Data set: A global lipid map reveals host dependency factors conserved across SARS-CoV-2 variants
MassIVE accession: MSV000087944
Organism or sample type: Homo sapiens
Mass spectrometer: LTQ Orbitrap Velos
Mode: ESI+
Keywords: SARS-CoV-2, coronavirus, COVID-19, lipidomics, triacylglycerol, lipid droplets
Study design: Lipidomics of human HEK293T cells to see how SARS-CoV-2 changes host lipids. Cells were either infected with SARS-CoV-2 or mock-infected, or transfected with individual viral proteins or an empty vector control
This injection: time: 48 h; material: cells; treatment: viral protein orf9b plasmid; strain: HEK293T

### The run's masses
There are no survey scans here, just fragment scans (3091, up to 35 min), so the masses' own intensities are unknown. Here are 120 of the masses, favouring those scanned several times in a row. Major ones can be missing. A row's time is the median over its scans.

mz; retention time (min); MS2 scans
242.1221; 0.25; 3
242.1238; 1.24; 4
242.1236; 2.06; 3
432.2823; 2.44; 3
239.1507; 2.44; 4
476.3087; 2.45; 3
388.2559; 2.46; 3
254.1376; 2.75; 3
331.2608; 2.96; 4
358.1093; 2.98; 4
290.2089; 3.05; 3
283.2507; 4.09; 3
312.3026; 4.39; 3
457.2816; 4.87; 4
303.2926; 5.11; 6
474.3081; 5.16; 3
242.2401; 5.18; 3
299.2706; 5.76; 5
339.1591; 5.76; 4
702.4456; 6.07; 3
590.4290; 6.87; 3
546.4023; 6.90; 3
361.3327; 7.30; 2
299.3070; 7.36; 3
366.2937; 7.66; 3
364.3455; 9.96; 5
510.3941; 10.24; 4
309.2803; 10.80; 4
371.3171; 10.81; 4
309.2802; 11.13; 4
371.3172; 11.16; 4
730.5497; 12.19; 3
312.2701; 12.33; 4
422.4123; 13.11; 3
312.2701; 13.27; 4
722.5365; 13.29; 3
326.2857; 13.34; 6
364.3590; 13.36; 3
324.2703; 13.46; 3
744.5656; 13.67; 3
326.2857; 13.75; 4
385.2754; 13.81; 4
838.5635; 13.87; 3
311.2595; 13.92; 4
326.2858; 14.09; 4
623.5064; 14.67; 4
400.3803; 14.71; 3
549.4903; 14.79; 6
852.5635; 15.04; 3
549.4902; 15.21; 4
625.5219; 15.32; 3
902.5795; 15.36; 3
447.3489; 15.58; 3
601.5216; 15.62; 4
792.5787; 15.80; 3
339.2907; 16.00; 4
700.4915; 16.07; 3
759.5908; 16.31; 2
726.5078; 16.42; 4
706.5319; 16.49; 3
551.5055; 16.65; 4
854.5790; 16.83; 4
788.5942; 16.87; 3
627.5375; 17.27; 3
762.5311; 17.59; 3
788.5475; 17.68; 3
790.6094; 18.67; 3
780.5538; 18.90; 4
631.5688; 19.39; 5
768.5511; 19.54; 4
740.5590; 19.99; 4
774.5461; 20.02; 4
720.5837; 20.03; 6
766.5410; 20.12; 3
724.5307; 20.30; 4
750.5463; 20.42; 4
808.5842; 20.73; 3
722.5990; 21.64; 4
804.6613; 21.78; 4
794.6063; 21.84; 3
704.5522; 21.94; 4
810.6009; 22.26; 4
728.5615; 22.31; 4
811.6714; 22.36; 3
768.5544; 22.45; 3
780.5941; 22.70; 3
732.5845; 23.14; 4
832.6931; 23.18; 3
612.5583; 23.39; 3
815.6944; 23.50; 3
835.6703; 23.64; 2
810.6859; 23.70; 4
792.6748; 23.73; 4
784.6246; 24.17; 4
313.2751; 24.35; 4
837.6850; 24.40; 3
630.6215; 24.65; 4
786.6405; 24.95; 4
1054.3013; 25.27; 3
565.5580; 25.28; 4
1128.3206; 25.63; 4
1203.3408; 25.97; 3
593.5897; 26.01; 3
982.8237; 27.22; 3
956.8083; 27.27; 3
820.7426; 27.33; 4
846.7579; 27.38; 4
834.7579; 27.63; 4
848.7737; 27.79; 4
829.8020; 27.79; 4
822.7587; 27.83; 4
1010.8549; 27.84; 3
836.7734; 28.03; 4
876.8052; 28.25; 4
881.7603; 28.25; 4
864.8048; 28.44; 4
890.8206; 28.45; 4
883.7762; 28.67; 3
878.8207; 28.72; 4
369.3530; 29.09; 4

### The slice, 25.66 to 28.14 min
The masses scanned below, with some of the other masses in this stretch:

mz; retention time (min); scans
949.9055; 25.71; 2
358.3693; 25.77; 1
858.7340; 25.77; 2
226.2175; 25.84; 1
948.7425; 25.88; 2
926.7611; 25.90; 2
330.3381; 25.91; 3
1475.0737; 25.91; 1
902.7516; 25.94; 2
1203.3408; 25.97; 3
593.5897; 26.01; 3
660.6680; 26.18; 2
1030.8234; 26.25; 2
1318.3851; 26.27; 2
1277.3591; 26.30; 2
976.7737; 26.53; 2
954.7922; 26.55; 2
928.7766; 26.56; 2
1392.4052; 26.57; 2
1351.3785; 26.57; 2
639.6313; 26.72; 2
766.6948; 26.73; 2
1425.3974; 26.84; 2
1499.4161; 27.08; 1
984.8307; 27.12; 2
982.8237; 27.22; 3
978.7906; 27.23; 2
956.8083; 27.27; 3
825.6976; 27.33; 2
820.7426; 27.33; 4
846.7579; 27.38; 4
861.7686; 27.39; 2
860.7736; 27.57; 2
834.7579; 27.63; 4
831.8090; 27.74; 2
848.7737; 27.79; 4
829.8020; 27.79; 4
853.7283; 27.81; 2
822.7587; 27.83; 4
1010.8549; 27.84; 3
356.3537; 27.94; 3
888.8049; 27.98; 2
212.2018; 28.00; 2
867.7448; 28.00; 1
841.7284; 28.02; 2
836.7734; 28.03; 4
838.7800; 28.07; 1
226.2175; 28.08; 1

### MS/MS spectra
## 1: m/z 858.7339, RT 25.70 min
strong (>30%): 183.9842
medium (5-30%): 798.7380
Best ion formula, uncertain: C50H101NO7P+. A better scan would help confirm this. Much of the strong signal is not assigned to this ion.

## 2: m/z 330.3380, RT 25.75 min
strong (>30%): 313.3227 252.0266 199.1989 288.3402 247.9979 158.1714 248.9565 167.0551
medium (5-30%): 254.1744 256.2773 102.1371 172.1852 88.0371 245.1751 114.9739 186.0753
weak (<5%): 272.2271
Best ion formula, uncertain: C20H44NO2+. Much of the strong signal is not assigned to this ion.

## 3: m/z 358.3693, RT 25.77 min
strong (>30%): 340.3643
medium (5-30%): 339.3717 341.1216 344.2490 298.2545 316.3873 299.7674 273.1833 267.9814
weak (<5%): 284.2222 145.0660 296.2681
Best ion formula, uncertain: C22H48NO2+.

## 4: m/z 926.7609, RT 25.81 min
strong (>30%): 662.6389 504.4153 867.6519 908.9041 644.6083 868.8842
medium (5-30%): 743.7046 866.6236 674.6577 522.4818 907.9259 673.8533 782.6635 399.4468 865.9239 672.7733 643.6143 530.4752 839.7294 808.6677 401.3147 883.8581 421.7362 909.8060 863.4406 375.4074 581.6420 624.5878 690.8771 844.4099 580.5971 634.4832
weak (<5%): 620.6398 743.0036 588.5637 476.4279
Best ion formula, uncertain: C54H105NO8P+. This ion alone may not settle the call.

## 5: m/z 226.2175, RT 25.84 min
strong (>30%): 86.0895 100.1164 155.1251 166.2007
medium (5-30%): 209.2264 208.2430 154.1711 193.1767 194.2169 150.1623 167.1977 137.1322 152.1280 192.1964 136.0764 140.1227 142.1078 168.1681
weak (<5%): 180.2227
Best ion formula, uncertain: C14H28NO+. A better scan would help confirm this. Much of the strong signal is not assigned to this ion.

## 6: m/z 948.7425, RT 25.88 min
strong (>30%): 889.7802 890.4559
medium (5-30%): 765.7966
Best ion formula, uncertain: C54H104NNaO8P+. A better scan would help confirm this. Much of the strong signal is not assigned to this ion.

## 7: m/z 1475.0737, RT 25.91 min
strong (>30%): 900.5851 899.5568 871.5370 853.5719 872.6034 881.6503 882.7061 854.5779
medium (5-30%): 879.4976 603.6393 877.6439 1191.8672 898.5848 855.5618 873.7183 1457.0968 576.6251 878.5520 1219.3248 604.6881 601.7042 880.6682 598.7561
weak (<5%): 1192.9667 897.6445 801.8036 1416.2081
Best ion formula, uncertain: C81H154NO17P2+. Much of the strong signal is not assigned to this ion.

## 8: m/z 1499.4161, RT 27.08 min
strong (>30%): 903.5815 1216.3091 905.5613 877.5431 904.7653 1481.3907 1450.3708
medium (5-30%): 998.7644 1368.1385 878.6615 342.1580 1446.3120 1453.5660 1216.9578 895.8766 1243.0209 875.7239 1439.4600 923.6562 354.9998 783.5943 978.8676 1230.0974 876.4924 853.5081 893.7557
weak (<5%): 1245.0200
Likely siloxane background ion. A better scan would help confirm this. (p = 0.93)

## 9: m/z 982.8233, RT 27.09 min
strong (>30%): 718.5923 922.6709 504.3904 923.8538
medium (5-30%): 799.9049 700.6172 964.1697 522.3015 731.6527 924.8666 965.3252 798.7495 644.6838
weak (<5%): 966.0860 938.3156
The ion is C58H113NO8P+. (p = 0.95). Class: Glycerophospholipids. This ion alone may not settle the call.
Peak assignments:
- m/z 731.6527 C47H88O3P+

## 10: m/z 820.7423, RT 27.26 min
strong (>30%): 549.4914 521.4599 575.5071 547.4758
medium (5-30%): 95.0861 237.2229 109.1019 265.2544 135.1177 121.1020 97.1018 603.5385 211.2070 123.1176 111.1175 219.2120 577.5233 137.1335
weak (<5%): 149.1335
[M+NH4]+ of TG 48:2, C51H94O6 (rule-based lipid annotation).
Peak assignments:
- m/z 95.0861 C7H11+
- m/z 97.1018 C7H13+
- m/z 109.1019 C8H13+
- m/z 111.1175 C8H15+
- m/z 121.1020 C9H13+
- m/z 123.1176 C9H15+
- m/z 135.1177 C10H15+
- m/z 137.1335 C10H17+
- m/z 149.1335 C11H17+
- m/z 211.2070 C14H27O+
- m/z 219.2120 C16H27+
- m/z 237.2229 C16H29O+
- m/z 265.2544 C18H33O+
- m/z 521.4599 C33H61O4+
- m/z 547.4758 C35H63O4+
- m/z 549.4914 C35H65O4+
- m/z 575.5071 C37H67O4+
- m/z 577.5233 C37H69O4+
- m/z 603.5385 C39H71O4+

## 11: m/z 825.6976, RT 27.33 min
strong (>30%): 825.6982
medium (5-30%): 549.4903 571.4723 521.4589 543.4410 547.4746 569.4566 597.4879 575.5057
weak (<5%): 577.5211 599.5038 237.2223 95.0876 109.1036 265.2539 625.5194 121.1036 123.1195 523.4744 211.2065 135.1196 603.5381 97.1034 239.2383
Elutes with scan 10, and the two masses fit one molecule, C51H94O6, as [M+NH4]+ there and [M+Na]+ here. That would make the ion C51H94NaO6+.
Peak assignments:
- m/z 211.2065 C14H27O+
- m/z 237.2223 C16H29O+
- m/z 239.2383 C16H31O+
- m/z 265.2539 C18H33O+
- m/z 521.4589 C33H61O4+
- m/z 523.4744 C33H63O4+
- m/z 543.4410 C33H60NaO4+
- m/z 547.4746 C35H63O4+
- m/z 549.4903 C35H65O4+
- m/z 569.4566 C35H62NaO4+
- m/z 571.4723 C35H64NaO4+
- m/z 597.4879 C37H66NaO4+
- m/z 603.5381 C39H71O4+
- m/z 625.5194 C39H70NaO4+
- m/z 825.6982 precursor

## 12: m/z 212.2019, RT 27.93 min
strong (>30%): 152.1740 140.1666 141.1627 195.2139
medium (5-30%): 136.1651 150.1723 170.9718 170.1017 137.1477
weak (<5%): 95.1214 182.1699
Best ion formula, uncertain: C13H26NO+. A better scan would help confirm this. Much of the strong signal is not assigned to this ion.

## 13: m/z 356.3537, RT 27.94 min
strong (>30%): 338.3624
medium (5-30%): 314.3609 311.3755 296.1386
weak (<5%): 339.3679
Best ion formula, uncertain: C22H46NO2+. Much of the strong signal is not assigned to this ion.

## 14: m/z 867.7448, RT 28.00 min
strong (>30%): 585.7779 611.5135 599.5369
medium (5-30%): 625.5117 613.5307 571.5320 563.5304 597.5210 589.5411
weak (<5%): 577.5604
The ion is C54H100NaO6+. A better scan would help confirm this.

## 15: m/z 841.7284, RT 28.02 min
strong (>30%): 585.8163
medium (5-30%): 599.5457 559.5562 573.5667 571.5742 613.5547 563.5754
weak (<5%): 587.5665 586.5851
The ion is C52H98NaO6+. A better scan would help confirm this. Much of the strong signal is not assigned to this ion.

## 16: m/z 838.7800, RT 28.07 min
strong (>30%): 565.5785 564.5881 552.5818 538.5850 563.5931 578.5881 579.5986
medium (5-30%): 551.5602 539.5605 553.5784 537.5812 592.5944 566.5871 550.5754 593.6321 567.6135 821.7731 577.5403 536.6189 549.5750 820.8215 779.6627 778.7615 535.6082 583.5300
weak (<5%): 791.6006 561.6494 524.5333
Best ion formula, uncertain: C52H102NO6+. The selected precursor is its M+2 isotope peak.

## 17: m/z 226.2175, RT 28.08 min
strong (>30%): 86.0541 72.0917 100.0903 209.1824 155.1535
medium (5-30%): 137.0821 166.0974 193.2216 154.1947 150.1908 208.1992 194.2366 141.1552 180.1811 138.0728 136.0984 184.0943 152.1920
Best ion formula, uncertain: C14H28NO+. A better scan would help confirm this. Much of the strong signal is not assigned to this ion.

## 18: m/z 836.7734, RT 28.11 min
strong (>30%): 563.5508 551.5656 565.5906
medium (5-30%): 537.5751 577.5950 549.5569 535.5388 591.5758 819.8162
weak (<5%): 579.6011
Best ion formula, uncertain: C52H102NO6+.

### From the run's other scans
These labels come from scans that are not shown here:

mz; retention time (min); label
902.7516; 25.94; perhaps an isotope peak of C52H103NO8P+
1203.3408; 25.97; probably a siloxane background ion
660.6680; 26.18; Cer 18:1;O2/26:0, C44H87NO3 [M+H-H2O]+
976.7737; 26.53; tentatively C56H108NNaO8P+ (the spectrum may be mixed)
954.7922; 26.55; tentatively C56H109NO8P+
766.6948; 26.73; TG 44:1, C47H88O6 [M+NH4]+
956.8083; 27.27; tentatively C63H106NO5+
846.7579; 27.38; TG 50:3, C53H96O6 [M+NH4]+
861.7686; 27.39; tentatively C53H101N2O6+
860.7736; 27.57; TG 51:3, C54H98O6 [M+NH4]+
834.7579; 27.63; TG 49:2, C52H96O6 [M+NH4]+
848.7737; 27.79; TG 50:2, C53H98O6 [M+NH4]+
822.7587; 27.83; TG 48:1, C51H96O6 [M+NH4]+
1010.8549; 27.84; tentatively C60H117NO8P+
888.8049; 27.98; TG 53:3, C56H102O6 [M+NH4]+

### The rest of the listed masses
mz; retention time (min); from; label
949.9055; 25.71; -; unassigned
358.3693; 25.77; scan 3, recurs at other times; tentatively C22H48NO2+ (perhaps background, or a peak's tail)
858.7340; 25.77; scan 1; tentatively C50H101NO7P+ (the spectrum may be mixed)
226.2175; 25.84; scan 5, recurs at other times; tentatively C14H28NO+ (the spectrum may be mixed) (perhaps background, or a peak's tail)
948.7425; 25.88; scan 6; tentatively C54H104NNaO8P+ (the spectrum may be mixed)
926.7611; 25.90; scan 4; tentatively C54H105NO8P+
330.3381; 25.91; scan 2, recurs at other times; tentatively C20H44NO2+ (the spectrum may be mixed) (perhaps background, or a peak's tail)
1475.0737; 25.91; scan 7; tentatively C81H154NO17P2+ (the spectrum may be mixed)
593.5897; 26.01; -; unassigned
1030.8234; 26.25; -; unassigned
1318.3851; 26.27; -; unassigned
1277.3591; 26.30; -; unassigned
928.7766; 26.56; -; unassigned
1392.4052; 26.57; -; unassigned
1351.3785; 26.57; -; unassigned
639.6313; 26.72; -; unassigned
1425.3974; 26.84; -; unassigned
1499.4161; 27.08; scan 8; probably a siloxane background ion
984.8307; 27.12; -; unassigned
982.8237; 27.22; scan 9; probably C58H113NO8P+
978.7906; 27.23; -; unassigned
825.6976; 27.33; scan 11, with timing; probably [M+Na]+ of the molecule that gives 820.7426 (TG 48:2)
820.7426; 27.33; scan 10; TG 48:2, C51H94O6 [M+NH4]+
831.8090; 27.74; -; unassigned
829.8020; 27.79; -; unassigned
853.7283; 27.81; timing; probably [M+Na]+ of the molecule that gives 848.7737 (TG 50:2)
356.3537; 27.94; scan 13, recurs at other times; tentatively C22H46NO2+ (the spectrum may be mixed) (perhaps background, or a peak's tail)
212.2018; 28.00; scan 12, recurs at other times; tentatively C13H26NO+ (the spectrum may be mixed) (perhaps background, or a peak's tail)
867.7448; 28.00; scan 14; probably C54H100NaO6+
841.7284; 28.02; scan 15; probably C52H98NaO6+ (the spectrum may be mixed)
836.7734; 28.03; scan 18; tentatively C52H102NO6+
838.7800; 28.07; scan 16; perhaps an isotope peak of C52H102NO6+
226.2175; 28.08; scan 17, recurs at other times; tentatively C14H28NO+ (the spectrum may be mixed) (perhaps background, or a peak's tail)

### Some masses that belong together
- At 27.33 min, 2 masses probably come from one molecule, TG 48:2 (C51H94O6): 820.7426 [M+NH4]+ and 825.6976 [M+Na]+.
- At 27.79 min, 2 masses probably come from one molecule, TG 50:2 (C53H98O6): 848.7737 [M+NH4]+ and 853.7283 [M+Na]+.